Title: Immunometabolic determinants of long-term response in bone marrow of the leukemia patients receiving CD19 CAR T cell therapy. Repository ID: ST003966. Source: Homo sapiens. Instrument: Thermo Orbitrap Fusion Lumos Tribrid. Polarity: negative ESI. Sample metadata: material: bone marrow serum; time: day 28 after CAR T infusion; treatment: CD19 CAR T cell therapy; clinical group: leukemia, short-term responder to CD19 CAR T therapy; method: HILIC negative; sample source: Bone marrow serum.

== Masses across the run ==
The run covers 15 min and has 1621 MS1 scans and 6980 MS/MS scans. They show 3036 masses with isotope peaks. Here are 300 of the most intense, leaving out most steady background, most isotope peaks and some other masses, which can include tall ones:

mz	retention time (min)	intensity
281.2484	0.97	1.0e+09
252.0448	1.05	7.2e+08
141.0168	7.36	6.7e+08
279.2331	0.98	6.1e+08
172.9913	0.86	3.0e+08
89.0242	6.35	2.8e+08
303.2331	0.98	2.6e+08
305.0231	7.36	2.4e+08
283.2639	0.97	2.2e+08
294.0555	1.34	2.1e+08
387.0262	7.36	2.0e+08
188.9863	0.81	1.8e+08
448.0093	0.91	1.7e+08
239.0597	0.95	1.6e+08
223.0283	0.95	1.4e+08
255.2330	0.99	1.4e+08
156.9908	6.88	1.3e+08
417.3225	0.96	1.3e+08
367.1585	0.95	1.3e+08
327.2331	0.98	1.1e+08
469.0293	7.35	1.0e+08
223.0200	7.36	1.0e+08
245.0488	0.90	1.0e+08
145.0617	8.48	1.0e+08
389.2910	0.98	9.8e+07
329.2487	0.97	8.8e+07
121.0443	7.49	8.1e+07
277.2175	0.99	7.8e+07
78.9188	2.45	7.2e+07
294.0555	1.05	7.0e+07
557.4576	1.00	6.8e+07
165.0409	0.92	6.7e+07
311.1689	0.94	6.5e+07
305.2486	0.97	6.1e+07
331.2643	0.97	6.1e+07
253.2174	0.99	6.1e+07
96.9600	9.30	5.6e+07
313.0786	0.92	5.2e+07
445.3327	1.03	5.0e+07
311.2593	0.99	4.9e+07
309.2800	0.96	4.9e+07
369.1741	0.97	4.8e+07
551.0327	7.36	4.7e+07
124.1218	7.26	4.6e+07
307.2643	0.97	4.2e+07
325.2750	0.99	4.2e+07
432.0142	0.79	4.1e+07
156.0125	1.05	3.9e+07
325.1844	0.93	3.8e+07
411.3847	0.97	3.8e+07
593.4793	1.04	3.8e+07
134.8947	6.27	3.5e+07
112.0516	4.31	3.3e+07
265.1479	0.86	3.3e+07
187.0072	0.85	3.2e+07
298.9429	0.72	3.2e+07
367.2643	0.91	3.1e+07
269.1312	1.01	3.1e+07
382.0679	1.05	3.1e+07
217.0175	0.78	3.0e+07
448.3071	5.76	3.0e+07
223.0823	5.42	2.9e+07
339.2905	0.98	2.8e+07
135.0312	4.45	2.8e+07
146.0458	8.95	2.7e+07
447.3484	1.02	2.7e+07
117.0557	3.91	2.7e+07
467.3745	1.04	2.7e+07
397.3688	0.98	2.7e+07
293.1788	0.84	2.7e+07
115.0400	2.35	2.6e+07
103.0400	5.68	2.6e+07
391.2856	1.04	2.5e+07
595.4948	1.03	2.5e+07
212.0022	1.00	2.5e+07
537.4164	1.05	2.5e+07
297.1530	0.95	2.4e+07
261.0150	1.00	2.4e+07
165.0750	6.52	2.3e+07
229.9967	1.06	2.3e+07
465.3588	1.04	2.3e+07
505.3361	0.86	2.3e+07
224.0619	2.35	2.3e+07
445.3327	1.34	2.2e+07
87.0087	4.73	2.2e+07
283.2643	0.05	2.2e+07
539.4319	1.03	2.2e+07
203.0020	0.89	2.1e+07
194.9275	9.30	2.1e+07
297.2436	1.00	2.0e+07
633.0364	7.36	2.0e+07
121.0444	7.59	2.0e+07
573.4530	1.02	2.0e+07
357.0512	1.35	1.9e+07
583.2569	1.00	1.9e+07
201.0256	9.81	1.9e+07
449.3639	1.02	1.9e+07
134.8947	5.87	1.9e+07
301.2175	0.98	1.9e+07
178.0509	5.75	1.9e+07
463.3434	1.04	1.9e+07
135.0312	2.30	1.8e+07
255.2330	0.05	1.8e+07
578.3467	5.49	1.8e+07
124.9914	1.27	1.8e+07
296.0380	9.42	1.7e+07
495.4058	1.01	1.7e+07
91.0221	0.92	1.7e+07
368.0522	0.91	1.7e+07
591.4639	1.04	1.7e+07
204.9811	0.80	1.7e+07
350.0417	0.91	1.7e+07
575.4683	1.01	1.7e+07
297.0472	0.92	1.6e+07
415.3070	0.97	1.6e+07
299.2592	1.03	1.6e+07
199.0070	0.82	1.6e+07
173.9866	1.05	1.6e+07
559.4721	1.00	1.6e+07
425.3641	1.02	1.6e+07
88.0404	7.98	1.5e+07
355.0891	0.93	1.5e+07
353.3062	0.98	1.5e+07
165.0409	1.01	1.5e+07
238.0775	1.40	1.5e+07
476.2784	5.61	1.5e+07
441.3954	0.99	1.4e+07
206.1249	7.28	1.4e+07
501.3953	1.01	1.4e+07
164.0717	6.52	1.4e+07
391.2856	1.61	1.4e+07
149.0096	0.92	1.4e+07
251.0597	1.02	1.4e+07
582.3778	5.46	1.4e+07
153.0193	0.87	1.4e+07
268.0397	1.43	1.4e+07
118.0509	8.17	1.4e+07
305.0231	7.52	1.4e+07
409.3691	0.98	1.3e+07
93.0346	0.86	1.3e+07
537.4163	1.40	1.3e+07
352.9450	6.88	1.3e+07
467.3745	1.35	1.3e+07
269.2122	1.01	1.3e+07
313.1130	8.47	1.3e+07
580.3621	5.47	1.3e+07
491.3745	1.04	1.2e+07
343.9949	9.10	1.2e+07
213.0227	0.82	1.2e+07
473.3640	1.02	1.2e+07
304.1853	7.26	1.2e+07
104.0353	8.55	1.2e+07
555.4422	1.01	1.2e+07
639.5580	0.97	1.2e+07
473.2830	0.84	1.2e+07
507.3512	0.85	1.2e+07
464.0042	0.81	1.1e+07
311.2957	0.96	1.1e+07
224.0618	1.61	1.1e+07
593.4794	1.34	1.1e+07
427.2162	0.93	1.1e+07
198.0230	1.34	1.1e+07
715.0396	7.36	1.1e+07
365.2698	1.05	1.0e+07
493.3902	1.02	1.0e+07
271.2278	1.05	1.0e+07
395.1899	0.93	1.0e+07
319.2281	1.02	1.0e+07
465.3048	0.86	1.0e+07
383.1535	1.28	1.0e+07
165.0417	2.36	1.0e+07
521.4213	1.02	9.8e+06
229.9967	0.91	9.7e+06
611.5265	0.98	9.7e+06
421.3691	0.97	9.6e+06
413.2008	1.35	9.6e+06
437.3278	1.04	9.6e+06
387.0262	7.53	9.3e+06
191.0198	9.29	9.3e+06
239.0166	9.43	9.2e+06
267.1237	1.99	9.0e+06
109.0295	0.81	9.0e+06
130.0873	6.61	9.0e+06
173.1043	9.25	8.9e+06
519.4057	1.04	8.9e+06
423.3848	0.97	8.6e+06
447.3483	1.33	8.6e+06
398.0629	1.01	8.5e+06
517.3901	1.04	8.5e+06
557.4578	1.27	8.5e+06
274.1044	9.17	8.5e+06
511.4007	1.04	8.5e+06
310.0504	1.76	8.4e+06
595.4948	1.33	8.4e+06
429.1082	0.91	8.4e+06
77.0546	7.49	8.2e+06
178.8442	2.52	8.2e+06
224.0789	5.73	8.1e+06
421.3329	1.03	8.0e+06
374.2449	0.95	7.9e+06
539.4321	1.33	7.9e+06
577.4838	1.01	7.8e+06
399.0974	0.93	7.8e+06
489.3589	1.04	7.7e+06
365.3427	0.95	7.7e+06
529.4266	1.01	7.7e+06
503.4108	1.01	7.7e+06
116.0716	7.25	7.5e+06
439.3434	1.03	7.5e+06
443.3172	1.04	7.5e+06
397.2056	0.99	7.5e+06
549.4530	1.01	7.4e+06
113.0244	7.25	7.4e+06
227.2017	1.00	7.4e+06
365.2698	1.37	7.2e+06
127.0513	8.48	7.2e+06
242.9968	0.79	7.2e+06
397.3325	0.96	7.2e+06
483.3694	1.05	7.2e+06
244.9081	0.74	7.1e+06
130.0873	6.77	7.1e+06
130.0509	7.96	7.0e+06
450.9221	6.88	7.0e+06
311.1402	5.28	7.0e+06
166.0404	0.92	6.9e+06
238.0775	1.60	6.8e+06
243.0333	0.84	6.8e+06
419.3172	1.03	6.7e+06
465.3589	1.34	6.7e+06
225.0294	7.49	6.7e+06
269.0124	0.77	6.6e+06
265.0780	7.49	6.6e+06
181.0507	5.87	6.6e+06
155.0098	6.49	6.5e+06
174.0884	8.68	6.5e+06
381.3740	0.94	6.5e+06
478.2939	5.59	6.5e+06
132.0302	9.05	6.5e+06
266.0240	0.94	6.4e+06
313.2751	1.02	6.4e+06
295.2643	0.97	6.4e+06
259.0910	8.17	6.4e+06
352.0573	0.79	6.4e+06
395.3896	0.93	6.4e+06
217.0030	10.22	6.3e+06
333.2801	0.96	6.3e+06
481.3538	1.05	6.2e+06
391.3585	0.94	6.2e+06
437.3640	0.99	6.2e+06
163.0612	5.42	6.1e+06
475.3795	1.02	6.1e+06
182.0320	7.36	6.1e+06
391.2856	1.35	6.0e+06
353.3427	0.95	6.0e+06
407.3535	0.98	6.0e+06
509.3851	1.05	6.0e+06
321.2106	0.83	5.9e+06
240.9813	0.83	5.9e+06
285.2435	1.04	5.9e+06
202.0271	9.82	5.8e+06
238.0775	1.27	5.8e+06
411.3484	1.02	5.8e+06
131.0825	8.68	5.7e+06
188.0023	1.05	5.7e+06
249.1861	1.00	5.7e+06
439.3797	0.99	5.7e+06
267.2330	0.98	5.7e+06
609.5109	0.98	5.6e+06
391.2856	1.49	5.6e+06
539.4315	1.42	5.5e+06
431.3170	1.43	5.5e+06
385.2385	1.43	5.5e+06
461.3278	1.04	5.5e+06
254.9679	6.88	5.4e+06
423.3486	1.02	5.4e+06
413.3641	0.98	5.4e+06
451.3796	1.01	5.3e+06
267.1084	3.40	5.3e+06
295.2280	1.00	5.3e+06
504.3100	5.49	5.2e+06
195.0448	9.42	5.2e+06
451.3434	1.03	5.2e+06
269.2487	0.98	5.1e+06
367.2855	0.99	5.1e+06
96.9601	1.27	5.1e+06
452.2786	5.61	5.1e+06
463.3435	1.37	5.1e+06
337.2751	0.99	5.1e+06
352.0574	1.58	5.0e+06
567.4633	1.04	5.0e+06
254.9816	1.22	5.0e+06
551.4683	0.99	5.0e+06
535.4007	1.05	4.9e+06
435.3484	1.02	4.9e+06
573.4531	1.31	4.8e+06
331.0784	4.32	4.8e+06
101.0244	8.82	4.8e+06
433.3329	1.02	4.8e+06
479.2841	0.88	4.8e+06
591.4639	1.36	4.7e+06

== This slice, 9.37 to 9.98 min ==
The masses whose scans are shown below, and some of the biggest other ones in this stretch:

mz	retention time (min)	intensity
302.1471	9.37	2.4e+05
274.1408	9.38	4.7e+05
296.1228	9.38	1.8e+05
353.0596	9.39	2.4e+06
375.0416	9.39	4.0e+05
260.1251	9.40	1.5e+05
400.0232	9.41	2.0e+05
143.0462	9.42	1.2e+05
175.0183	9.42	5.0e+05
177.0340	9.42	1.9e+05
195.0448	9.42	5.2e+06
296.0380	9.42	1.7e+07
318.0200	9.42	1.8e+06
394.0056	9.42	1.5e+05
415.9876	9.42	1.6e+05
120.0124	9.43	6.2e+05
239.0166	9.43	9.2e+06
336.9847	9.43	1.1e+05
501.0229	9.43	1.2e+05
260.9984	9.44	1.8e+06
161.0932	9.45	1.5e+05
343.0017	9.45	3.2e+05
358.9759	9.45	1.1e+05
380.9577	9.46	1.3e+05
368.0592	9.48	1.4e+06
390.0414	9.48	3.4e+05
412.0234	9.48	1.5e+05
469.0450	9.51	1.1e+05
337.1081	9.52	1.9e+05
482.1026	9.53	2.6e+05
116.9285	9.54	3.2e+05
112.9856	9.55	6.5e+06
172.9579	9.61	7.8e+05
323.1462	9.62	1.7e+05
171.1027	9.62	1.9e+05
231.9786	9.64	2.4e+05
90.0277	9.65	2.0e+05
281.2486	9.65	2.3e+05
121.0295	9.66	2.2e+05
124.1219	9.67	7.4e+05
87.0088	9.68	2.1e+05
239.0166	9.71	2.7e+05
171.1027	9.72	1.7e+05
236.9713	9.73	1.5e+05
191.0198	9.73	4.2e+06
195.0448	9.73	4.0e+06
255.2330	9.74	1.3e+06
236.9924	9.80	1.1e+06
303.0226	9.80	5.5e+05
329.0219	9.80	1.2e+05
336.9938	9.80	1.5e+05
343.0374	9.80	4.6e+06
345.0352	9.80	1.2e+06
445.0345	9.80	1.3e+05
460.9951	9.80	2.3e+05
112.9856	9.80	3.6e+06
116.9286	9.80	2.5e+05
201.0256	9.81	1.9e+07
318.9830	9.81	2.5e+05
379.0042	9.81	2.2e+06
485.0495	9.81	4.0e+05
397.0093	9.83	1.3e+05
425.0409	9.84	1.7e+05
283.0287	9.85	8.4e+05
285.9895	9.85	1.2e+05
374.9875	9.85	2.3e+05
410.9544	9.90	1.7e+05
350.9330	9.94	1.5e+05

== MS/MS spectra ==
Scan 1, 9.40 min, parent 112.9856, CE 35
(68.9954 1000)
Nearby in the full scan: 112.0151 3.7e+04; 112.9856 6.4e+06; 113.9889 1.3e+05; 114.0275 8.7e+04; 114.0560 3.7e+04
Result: [M-H]- of C2HF3O2, probably Trifluoroacetic acid, O=C(O)C(F)(F)F. (p = 0.77). Class: Carboxylic acids and derivatives. This scan alone may not settle the call.
Fragment ions: 68.9954 = CF3-
Possible structures for C2HF3O2 [M-H]- (probability): Trifluoroacetic acid, O=C(O)C(F)(F)F (0.77); other (0.23)

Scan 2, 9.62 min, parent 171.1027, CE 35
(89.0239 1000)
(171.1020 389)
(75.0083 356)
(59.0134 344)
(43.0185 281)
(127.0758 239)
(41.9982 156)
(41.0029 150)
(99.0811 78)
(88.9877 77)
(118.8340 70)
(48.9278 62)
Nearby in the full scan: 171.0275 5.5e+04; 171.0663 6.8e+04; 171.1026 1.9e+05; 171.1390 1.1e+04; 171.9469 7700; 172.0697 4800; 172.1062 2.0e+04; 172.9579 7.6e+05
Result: [M-H]- of C9H16O3, probably 3-Hexenyl lactate, CCC=CCCOC(=O)C(C)O. (p = 0.71).
Fragment ions: 41.0029 = C2HO-; 43.0185 = C2H3O-; 59.0134 = C2H3O2- acetate or sugar cross-ring ion; 75.0083 = C2H3O3-; 89.0239 = C3H5O3-; 99.0811 = C6H11O- from *OCCC=CCC; 127.0758 = C7H11O2-; 171.1020 = C9H15O3- (precursor)
Possible structures for C9H16O3 [M-H]- (probability): 3-Hexenyl lactate, CCC=CCCOC(=O)C(C)O (0.71); other (0.29)

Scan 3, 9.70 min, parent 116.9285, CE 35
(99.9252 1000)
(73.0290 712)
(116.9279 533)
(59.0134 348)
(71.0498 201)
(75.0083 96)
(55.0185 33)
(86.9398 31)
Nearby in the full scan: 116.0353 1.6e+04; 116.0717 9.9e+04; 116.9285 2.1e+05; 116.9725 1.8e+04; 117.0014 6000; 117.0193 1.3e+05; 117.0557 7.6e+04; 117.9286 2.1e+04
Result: No formula scored well. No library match. The spectrum may be mixed.

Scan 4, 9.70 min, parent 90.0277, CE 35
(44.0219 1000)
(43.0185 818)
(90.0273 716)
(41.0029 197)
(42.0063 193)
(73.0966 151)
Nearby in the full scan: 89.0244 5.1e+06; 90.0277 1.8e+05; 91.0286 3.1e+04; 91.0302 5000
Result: Composition C3H5O3-; not identified further. What was isolated is the M+1 isotope of that ion.

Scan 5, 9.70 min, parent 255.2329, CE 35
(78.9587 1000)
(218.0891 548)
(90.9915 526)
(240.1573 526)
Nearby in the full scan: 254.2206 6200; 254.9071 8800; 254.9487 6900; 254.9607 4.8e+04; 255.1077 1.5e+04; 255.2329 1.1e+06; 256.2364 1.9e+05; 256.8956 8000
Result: Ion formula probably C16H31O2-. Much of the strong signal is not assigned to this ion.

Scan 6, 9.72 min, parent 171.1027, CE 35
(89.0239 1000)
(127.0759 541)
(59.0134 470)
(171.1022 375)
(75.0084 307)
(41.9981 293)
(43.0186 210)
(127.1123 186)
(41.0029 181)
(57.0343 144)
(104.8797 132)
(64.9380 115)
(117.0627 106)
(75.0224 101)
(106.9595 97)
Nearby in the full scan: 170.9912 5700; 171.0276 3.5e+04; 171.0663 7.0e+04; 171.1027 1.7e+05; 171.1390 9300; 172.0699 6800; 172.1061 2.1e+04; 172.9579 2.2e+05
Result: Tentatively 3-Hexenyl lactate, CCC=CCCOC(=O)C(C)O (C9H16O3, [M-H]-). (p = 0.70).
Fragment ions: 41.0029 = C2HO-; 43.0186 = C2H3O-; 57.0343 = C3H5O-; 59.0134 = C2H3O2-; 75.0084 = C2H3O3-; 89.0239 = C3H5O3-; 127.0759 = C7H11O2-; 127.1123 = C8H15O-; 171.1022 = C9H15O3- (precursor)
Possible structures for C9H16O3 [M-H]- (probability): 3-Hexenyl lactate, CCC=CCCOC(=O)C(C)O (0.70); other (0.30)

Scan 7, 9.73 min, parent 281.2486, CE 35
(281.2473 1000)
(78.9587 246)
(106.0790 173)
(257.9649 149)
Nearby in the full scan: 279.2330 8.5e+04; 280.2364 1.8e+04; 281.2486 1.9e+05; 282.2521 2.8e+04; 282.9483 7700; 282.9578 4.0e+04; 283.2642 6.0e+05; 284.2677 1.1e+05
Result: Ion formula probably C18H33O2-.

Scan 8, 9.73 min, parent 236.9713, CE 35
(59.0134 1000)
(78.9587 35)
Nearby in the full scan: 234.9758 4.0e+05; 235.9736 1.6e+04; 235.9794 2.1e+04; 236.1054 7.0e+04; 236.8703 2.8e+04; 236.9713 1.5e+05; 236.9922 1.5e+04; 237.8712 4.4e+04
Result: Reads as inorganic or metal-containing ion. This scan alone may not settle the call. (p = 0.78)

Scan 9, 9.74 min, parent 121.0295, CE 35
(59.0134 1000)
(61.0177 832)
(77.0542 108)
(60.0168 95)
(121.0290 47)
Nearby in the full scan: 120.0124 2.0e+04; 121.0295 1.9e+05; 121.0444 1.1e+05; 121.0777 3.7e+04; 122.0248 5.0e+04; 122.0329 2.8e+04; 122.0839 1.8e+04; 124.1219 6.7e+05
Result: C7H5O2-; most likely C7H6O2 as [M-H]-. No structure assigned.

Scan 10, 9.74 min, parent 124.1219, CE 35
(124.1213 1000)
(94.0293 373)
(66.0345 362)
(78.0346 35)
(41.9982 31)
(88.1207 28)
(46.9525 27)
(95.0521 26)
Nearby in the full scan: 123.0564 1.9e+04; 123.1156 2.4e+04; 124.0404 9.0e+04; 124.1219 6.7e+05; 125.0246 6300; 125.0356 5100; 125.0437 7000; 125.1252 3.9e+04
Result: No formula scored well. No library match.

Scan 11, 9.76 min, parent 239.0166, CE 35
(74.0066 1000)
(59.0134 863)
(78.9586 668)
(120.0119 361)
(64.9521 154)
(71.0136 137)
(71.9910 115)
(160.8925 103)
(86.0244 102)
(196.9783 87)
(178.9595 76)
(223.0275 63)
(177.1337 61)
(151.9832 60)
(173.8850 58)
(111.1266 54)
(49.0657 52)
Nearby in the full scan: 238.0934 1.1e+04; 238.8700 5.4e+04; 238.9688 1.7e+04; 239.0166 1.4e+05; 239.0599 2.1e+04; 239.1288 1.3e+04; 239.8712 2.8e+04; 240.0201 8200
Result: Tentatively Cystine, NC(CSSCC(N)C(=O)O)C(=O)O (C6H12N2O4S2, [M-H]-). (p = 0.65). Class: Carboxylic acids and derivatives.
Fragment ions: 59.0134 = C2H3O2-; 64.9521 = HS2-; 71.0136 = C3H3O2-; 71.9910 = C2H2NS-; 74.0066 = C2H4NS-; 86.0244 = C3H4NO2-; 120.0119 = C3H6NO2S-; 151.9832 = C3H6NO2S2-
Possible structures for C6H12N2O4S2 [M-H]- (probability): Cystine, NC(CSSCC(N)C(=O)O)C(=O)O (0.65); NC(CSSCC(N)C(=O)O)OC=O (0.04); other (0.31)

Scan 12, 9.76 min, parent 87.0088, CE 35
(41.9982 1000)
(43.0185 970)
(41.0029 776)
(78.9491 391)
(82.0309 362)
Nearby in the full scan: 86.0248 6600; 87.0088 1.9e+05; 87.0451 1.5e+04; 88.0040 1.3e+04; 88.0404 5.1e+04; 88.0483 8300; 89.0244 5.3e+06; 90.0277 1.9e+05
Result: Composition C3H3O3-; not identified further. Much of the strong signal is not assigned to this ion.

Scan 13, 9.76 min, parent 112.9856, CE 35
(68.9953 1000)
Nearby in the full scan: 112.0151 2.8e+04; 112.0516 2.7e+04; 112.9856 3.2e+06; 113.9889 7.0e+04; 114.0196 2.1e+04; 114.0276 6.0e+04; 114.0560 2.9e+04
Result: [M-H]- of C2HF3O2, probably Trifluoroacetic acid, O=C(O)C(F)(F)F. (p = 0.72). Class: Carboxylic acids and derivatives. This scan alone may not settle the call.
Fragment ions: 68.9953 = CF3-
Possible structures for C2HF3O2 [M-H]- (probability): Trifluoroacetic acid, O=C(O)C(F)(F)F (0.72); other (0.28)

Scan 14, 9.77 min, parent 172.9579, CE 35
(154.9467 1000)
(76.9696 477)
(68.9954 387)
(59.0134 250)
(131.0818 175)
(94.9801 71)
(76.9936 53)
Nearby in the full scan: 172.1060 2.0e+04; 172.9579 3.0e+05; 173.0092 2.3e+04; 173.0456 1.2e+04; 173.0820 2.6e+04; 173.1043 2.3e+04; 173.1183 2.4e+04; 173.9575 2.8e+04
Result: Reads as inorganic or metal-containing ion. (p = 0.80)

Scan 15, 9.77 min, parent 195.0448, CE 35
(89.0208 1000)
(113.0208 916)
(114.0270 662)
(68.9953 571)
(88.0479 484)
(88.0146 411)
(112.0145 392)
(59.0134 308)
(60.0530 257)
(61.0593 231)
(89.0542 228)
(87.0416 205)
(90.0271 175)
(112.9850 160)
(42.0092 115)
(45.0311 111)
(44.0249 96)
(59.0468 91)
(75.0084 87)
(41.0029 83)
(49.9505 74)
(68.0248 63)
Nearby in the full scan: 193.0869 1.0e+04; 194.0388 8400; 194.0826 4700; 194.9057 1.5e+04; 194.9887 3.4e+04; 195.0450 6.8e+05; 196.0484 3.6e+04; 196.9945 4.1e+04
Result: Fragments with one fitting formula: 75.0084 C2H3O3-, 68.0248 C2H2N3-, 59.0134 C2H3O2-, 41.0029 C2HO-. No formula scored well. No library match.

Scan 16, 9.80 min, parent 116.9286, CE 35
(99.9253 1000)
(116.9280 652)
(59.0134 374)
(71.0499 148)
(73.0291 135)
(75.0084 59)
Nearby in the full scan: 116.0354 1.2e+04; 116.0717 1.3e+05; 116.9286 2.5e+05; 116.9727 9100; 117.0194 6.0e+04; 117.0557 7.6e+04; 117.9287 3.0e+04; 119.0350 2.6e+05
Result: No formula scored well. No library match.

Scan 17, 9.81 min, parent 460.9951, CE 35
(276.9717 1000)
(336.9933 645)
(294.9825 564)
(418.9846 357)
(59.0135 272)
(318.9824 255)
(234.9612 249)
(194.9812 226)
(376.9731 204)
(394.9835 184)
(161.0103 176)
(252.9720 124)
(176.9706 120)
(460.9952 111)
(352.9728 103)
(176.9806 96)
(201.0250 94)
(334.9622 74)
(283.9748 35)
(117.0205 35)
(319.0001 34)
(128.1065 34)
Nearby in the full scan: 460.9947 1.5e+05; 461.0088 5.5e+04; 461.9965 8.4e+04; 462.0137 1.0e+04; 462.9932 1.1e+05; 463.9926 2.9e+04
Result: Reads as inorganic or metal-containing ion. (p = 0.80)

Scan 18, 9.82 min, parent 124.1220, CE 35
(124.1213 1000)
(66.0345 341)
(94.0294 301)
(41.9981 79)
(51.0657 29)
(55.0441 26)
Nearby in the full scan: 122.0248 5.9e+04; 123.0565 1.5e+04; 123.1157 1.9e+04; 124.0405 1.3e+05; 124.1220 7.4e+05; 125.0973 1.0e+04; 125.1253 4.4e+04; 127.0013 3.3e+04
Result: No formula scored well. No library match.

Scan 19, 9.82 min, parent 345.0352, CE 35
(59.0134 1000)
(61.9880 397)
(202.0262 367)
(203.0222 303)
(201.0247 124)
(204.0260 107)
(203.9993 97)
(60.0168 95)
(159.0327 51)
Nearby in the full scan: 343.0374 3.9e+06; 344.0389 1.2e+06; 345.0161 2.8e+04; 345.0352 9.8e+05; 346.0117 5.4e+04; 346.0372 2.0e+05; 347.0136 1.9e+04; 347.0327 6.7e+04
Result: Fragments with one fitting formula: 59.0134 C2H3O2-. Tentative formulas, best first: C9H18N2O6PS2-, score 0.16. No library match.

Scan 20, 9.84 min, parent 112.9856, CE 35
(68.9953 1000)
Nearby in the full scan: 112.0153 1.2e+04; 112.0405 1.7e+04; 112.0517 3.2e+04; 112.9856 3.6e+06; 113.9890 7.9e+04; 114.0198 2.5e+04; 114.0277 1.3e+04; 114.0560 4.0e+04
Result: [M-H]- of C2HF3O2, probably Trifluoroacetic acid, O=C(O)C(F)(F)F. (p = 0.76). Class: Carboxylic acids and derivatives.
Fragment ions: 68.9953 = CF3-
Possible structures for C2HF3O2 [M-H]- (probability): Trifluoroacetic acid, O=C(O)C(F)(F)F (0.76); other (0.24)

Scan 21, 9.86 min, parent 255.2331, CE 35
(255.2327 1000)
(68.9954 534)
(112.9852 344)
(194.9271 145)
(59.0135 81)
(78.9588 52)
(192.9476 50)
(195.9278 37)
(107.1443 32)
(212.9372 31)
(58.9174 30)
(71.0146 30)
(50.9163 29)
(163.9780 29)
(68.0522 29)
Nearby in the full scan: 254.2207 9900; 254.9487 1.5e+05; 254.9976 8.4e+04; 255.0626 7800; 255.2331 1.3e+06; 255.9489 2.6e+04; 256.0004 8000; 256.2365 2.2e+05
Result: Ion formula probably C16H31O2-. Much of the strong signal is not assigned to this ion.

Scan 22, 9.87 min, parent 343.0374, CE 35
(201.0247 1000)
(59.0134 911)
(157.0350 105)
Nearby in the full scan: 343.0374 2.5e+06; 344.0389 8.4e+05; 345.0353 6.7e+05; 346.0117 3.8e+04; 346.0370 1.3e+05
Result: Fragments with one fitting formula: 59.0134 C2H3O2-. Tentative formulas, best first: C14H10F3N2O3S-, score 0.18. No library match.

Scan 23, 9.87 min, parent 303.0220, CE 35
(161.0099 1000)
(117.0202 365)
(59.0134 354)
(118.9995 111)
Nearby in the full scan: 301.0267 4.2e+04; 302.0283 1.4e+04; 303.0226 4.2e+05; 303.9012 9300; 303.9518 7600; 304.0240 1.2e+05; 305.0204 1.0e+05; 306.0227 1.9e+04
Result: Fragments with one fitting formula: 59.0134 C2H3O2-. No formula scored well. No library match.

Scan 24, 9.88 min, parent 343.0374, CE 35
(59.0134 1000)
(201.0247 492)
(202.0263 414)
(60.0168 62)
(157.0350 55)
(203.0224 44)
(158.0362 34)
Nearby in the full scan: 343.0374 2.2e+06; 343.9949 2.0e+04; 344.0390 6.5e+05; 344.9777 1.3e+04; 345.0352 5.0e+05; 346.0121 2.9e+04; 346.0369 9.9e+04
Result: Fragments with one fitting formula: 59.0134 C2H3O2-. No formula scored well. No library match.

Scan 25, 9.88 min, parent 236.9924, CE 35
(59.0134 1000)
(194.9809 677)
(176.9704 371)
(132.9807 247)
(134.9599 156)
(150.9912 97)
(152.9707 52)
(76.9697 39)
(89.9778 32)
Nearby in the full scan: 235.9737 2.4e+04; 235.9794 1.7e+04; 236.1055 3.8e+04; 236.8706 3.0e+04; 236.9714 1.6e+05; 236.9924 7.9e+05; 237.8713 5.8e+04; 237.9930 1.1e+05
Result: Reads as inorganic or metal-containing ion. (p = 0.80)

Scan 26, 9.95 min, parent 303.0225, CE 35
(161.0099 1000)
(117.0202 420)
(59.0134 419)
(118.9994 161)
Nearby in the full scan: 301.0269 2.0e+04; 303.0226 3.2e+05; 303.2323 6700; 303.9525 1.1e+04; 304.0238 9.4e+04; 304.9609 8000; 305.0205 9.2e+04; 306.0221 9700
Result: Fragments with one fitting formula: 59.0134 C2H3O2-. No formula scored well. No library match.

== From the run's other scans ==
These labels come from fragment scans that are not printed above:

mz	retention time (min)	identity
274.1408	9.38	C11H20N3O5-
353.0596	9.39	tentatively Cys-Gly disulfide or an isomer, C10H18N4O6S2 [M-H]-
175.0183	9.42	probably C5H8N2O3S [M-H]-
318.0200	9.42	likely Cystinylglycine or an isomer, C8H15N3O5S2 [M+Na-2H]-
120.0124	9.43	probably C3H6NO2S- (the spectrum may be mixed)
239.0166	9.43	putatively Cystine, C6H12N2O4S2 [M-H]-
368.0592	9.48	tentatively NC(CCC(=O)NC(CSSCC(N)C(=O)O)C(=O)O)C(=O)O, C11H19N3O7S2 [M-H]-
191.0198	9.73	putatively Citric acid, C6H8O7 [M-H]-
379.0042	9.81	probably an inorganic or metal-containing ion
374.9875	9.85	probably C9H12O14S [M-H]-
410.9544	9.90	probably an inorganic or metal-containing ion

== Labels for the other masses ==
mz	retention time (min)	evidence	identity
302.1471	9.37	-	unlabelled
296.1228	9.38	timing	probably [M-H+CH3COONa]- of the molecule that gives 274.1408 (C9H17N3O3)
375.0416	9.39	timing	probably [M+Na-2H]- of the molecule that gives 353.0596 (tentatively Cys-Gly disulfide or an isomer)
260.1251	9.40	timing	probably [M+HCOO]- of the molecule that gives 274.1408 (C9H17N3O3)
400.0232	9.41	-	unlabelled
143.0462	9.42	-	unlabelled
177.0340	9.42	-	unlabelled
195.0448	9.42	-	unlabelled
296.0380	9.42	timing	probably [M-H]- of the molecule that gives 318.0200 (likely Cystinylglycine or an isomer)
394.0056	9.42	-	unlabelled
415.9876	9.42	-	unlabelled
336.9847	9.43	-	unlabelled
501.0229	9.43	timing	probably [2M+Na-2H]- of the molecule that gives 239.0166 (putatively Cystine)
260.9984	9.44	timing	probably [M+Na-2H]- of the molecule that gives 239.0166 (putatively Cystine)
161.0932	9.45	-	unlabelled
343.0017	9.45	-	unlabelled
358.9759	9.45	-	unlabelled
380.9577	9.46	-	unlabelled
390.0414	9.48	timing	probably [M+Na-2H]- of the molecule that gives 368.0592 (tentatively NC(CCC(=O)NC(CSSCC(N)C(=O)O)C(=O)O)C(=O)O)
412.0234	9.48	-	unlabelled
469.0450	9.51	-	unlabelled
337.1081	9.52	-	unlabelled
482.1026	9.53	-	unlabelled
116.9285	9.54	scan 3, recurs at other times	unlabelled (perhaps background, or a peak's tail)
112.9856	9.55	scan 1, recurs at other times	likely Trifluoroacetic acid, C2HF3O2 [M-H]-, usually a lab contaminant (perhaps background, or a peak's tail)
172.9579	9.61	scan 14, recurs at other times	probably an inorganic or metal-containing ion (perhaps background, or a peak's tail)
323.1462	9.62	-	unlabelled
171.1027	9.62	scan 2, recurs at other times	likely 3-Hexenyl lactate, C9H16O3 [M-H]- (perhaps background, or a peak's tail)
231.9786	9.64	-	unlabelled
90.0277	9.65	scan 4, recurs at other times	perhaps an isotope peak of C3H5O3- (perhaps background, or a peak's tail)
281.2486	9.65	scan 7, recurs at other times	tentatively C18H33O2- (perhaps background, or a peak's tail)
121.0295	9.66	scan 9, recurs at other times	probably C7H6O2 [M-H]- (perhaps background, or a peak's tail)
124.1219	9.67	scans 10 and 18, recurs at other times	unlabelled (perhaps background, or a peak's tail)
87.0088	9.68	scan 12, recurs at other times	probably C3H3O3- (the spectrum may be mixed) (perhaps background, or a peak's tail)
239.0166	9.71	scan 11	tentatively Cystine, C6H12N2O4S2 [M-H]-
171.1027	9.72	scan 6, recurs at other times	tentatively 3-Hexenyl lactate, C9H16O3 [M-H]- (perhaps background, or a peak's tail)
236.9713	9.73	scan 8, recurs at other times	probably an inorganic or metal-containing ion (perhaps background, or a peak's tail)
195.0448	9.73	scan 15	unlabelled
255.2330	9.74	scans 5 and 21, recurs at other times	tentatively C16H31O2- (the spectrum may be mixed) (perhaps background, or a peak's tail)
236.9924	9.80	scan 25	probably an inorganic or metal-containing ion
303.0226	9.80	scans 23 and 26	unlabelled
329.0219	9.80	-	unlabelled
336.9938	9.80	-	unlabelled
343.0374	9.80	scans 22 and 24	unlabelled
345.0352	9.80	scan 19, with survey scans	probably an isotope peak of 343.0374
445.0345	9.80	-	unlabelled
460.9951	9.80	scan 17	probably an inorganic or metal-containing ion
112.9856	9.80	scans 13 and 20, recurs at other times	likely Trifluoroacetic acid, C2HF3O2 [M-H]-, usually a lab contaminant (perhaps background, or a peak's tail)
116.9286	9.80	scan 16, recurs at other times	unlabelled (perhaps background, or a peak's tail)
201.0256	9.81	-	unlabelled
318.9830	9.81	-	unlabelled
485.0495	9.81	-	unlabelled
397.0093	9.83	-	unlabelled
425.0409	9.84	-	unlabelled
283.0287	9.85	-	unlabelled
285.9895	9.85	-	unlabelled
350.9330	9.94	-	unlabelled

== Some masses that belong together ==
- At 9.38 min, 3 masses probably come from one molecule, C9H17N3O3: 274.1408 [M+CH3COO]-, 260.1251 [M+HCOO]- and 296.1228 [M-H+CH3COONa]-.
- At 9.39 min, 2 masses probably come from one molecule, tentatively Cys-Gly disulfide or an isomer (C10H18N4O6S2): 353.0596 [M-H]- and 375.0416 [M+Na-2H]-.
- At 9.42 min, 2 masses probably come from one molecule, likely Cystinylglycine or an isomer (C8H15N3O5S2): 318.0200 [M+Na-2H]- and 296.0380 [M-H]-.
- At 9.43 min, 3 masses probably come from one molecule, putatively Cystine (C6H12N2O4S2): 239.0166 [M-H]-, 260.9984 [M+Na-2H]- and 501.0229 [2M+Na-2H]-.
- At 9.48 min, 2 masses probably come from one molecule, tentatively NC(CCC(=O)NC(CSSCC(N)C(=O)O)C(=O)O)C(=O)O (C11H19N3O7S2): 368.0592 [M-H]- and 390.0414 [M+Na-2H]-.